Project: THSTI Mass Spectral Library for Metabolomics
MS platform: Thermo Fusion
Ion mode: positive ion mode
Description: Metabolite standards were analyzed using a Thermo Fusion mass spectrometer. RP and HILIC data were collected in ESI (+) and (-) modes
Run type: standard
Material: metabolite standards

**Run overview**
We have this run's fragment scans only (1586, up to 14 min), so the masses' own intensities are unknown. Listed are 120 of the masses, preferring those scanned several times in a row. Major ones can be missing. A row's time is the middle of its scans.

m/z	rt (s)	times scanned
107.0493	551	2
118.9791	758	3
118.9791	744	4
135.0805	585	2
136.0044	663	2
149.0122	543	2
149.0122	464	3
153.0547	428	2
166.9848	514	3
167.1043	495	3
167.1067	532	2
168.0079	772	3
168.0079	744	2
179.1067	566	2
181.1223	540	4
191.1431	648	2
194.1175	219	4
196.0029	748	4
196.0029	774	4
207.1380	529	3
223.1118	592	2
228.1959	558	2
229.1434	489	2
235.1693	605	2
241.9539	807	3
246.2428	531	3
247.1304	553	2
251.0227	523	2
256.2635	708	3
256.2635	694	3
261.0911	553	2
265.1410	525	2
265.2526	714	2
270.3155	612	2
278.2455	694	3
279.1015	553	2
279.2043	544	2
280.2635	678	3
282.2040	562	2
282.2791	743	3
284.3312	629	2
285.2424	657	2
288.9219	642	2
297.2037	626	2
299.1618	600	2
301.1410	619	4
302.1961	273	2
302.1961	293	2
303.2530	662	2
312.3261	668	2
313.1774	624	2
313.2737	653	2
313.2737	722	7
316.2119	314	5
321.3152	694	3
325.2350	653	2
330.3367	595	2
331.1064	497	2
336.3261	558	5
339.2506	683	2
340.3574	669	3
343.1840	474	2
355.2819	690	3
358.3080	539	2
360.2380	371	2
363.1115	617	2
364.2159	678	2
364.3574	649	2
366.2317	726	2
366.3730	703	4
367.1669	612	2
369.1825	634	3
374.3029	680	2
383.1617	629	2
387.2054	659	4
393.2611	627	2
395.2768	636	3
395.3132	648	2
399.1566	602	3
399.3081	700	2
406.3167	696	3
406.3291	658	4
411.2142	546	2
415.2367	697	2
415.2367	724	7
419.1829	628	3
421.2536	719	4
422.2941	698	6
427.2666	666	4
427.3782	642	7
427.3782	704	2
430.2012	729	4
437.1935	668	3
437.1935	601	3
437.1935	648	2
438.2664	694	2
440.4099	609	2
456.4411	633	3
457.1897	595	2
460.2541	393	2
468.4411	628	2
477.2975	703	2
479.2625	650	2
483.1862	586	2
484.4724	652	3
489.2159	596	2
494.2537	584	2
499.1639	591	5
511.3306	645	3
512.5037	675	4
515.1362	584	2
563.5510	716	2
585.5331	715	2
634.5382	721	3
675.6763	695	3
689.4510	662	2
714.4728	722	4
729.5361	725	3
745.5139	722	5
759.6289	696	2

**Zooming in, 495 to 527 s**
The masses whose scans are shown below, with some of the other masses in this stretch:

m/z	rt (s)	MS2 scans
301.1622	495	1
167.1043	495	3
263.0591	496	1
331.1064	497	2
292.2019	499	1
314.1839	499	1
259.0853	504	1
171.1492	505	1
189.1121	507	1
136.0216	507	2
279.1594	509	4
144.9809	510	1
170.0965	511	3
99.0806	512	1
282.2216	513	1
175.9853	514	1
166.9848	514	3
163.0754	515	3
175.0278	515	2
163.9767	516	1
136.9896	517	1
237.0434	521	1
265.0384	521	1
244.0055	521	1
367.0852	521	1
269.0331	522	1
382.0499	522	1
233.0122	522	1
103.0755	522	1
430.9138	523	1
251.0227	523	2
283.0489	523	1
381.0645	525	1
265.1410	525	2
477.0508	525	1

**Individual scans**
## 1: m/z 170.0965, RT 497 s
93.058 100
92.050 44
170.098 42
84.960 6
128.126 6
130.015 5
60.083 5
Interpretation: The ion is C12H12N+. Likely class: Benzene and substituted derivatives.
Annotated peaks: 92.050 = C6H6N+ loss of C6H6 | 93.058 = C6H7N+• | 170.098 = precursor

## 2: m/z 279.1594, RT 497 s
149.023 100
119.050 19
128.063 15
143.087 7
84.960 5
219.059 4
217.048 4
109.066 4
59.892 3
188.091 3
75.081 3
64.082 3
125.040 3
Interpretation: C16H23O4+; most likely C16H22O4 as [M+H]+. No structure assigned.
Possible structures for C16H22O4 [M+H]+ (probability): Diisobutyl phthalate, CC(C)COC(=O)c1ccccc1C(=O)OCC(C)C (0.11) | Octyl hydrogen phthalate, CCCCCCCCOC(=O)c1ccccc1C(=O)O (0.05) | Dibutyl phthalate, CCCCOC(=O)c1ccccc1C(=O)OCCCC (0.05) | other (0.79)
Annotated peaks: 119.050 = C8H7O+ loss of C8H16O3 | 128.063 = C10H8+• | 143.087 = C11H11+ loss of C5H12O4 | 149.023 = C8H5O3+ loss of C8H18O

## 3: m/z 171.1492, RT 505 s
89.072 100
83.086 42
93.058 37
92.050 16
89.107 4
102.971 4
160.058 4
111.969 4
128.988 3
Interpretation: C9H19N2O+; most likely C9H18N2O as [M+H]+. No structure assigned.
Possible structures for C9H18N2O [M+H]+ (probability): 3-Cyclohexyl-1,1-dimethylurea, CN(C)C(=O)NC1CCCCC1 (0.17) | 2-amino-N-cyclohexylpropanamide, CC(N)C(=O)NC1CCCCC1 (0.04) | other (0.79)
Annotated peaks: 83.086 = C6H11+ loss of C3H8N2O | 89.072 = C3H9N2O+ loss of C6H10 | 89.107 = C4H13N2+ loss of C5H6O | 92.050 = C6H6N+ | 93.058 = C6H7N+•

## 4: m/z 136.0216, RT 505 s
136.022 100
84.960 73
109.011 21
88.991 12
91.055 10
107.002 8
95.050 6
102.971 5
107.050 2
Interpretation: Precursor loses HCN to 109.011. Formula: undetermined. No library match.

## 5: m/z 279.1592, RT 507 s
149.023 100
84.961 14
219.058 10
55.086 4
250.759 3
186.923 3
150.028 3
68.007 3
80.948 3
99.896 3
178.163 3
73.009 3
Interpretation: C16H23O4+; most likely C16H22O4 as [M+H]+. No structure assigned. Likely class: Benzene and substituted derivatives.
Annotated peaks: 149.023 = C8H5O3+ loss of C8H18O

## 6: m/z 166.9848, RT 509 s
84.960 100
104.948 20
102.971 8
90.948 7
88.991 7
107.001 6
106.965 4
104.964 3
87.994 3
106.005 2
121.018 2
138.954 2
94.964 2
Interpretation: Reads as inorganic or metal-containing ion.

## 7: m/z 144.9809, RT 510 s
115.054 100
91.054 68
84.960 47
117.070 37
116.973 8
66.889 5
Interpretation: Precursor loses C2H4O2 to 84.960. Formula: undetermined. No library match.

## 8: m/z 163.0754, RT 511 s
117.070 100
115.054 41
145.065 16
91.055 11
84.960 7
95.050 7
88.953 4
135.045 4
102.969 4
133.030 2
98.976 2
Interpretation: C10H11O2+; most likely C10H10O2 as [M+H]+. No structure assigned.
Annotated peaks: 91.055 = C7H7+ loss of C3H4O2 | 95.050 = C6H7O+ loss of C4H4O | 115.054 = C9H7+ loss of CH4O2 | 117.070 = C9H9+ loss of CH2O2 | 145.065 = C10H9O+ loss of H2O

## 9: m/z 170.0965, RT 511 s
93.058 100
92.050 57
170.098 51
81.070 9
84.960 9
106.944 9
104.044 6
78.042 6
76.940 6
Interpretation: The ion is C12H12N+. Likely class: Benzene and substituted derivatives.
Annotated peaks: 81.070 = C6H9+ loss of C6H3N | 92.050 = C6H6N+ loss of C6H6 | 93.058 = C6H7N+• | 170.098 = precursor

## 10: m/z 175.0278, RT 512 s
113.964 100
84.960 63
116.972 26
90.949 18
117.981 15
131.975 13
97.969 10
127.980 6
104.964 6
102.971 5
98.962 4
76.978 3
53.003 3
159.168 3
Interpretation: Reads as inorganic or metal-containing ion.

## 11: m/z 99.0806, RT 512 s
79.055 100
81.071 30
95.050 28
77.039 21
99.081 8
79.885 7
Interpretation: C6H11O+; most likely C6H10O as [M+H]+. No structure assigned.

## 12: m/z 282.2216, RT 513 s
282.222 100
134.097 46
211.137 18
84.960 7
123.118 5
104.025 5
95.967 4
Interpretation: The ion is C20H28N+.
Annotated peaks: 123.118 = C9H15+ loss of C11H13N | 134.097 = C9H12N+ loss of C11H16 | 211.137 = C15H17N+• | 282.222 = precursor

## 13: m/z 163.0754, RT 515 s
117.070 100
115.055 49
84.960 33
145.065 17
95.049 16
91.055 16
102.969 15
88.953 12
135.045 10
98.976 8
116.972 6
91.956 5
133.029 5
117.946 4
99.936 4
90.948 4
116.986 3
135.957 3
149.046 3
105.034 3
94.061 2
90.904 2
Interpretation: C10H11O2+; most likely C10H10O2 as [M+H]+. No structure assigned.
Annotated peaks: 91.055 = C7H7+ loss of C3H4O2 | 95.049 = C6H7O+ loss of C4H4O | 115.055 = C9H7+ loss of CH4O2 | 117.070 = C9H9+ loss of CH2O2 | 133.029 = C8H5O2+ loss of C2H6 | 135.045 = C8H7O2+ loss of C2H4 | 145.065 = C10H9O+ loss of H2O

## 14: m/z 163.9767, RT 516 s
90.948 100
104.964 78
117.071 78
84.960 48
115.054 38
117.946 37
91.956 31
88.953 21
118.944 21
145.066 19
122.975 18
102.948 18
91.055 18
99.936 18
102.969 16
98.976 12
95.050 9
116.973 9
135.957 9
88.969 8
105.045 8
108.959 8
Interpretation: Reads as inorganic or metal-containing ion.

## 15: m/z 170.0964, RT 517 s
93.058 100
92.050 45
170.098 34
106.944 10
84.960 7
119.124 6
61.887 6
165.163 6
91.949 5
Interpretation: The ion is C12H12N+. Likely class: Benzene and substituted derivatives.
Annotated peaks: 92.050 = C6H6N+ loss of C6H6 | 93.058 = C6H7N+• | 170.098 = precursor

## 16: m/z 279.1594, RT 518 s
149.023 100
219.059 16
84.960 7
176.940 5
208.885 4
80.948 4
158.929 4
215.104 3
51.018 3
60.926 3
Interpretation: C16H23O4+; most likely C16H22O4 as [M+H]+. No structure assigned. Likely class: Benzene and substituted derivatives.
Annotated peaks: 149.023 = C8H5O3+ loss of C8H18O

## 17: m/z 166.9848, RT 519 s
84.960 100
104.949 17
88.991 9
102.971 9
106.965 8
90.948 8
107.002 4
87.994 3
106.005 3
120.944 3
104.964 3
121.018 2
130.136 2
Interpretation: Reads as inorganic or metal-containing ion.

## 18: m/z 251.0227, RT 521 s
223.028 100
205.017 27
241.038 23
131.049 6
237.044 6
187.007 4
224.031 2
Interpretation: Reads as metal adduct ion.

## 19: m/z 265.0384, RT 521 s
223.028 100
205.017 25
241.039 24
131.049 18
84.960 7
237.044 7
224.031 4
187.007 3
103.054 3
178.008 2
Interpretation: Precursor loses C2H2O to 223.028, C2H4O2 to 205.017. Formula candidates: C9H13O7S+ 0.08. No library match.

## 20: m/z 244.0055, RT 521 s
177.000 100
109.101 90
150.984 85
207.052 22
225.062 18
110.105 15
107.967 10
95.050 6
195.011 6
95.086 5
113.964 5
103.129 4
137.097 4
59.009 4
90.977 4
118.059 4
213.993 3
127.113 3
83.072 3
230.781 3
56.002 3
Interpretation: Formula: undetermined. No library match.

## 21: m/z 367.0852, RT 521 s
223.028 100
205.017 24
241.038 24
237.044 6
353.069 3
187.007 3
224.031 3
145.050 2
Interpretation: Formula candidates: C17H19O7S+ 0.54. Top candidate: [M+H]+ of C17H18O7S. If C17H19O7S+: peaks explained: 241.038 C7H13O7S+, 237.044 C8H13O6S+, 223.028 C7H11O6S+, 205.017 C7H9O5S+. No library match.

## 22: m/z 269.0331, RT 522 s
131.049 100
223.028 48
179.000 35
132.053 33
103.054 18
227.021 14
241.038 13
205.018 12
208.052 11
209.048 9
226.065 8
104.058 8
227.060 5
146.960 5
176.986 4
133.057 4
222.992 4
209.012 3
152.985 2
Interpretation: Reads as calcium adduct ion (CaC11H12NO3Na+).

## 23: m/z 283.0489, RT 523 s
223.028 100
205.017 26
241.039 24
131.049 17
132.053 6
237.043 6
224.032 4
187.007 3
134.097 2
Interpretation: Reads as metal adduct ion.

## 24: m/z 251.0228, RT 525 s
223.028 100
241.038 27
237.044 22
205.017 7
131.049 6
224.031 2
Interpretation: Reads as metal adduct ion.

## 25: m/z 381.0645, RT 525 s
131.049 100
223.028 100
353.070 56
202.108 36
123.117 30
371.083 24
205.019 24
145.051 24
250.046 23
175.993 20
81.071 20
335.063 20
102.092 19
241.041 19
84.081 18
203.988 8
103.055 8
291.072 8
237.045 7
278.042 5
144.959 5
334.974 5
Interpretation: Precursor loses CO to 353.070. By mass alone: 123.117 C9H15+, 103.055 C8H7+, 84.081 C5H10N+, 81.071 C6H9+. Formula: undetermined. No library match.

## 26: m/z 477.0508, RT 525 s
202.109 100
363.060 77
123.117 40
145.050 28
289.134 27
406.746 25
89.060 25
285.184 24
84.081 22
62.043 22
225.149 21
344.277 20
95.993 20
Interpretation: By mass alone: 123.117 C9H15+, 84.081 C5H10N+. Formula: undetermined. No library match.

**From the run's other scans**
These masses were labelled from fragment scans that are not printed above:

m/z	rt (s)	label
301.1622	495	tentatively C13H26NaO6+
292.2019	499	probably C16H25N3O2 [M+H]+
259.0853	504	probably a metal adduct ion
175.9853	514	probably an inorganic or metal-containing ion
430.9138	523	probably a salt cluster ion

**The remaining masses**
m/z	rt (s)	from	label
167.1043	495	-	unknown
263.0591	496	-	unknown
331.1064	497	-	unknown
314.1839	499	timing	probably [M+Na]+ of the molecule that gives 292.2019 (C16H25N3O2)
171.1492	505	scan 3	probably C9H18N2O [M+H]+
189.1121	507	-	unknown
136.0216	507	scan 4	unknown
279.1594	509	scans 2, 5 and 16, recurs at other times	probably C16H22O4 [M+H]+ (perhaps background, or a peak's tail)
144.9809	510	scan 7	unknown
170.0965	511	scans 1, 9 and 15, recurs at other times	C12H12N+ (perhaps background, or a peak's tail)
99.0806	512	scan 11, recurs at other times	probably C6H10O [M+H]+ (perhaps background, or a peak's tail)
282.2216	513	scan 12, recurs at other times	C20H28N+ (perhaps background, or a peak's tail)
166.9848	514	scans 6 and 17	probably an inorganic or metal-containing ion
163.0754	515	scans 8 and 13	probably C10H10O2 [M+H]+
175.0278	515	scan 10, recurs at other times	probably an inorganic or metal-containing ion (perhaps background, or a peak's tail)
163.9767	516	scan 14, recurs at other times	probably an inorganic or metal-containing ion (perhaps background, or a peak's tail)
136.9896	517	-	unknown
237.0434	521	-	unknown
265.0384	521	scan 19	unknown
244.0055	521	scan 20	unknown
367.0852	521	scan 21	unknown
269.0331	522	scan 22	probably a calcium adduct ion
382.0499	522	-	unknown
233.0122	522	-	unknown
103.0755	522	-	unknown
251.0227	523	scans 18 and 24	probably a metal adduct ion
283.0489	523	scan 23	probably a metal adduct ion
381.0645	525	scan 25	unknown
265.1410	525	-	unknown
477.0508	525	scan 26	unknown

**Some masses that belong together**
- At 499 s, 2 masses probably come from one molecule, C16H25N3O2: 292.2019 [M+H]+ and 314.1839 [M+Na]+.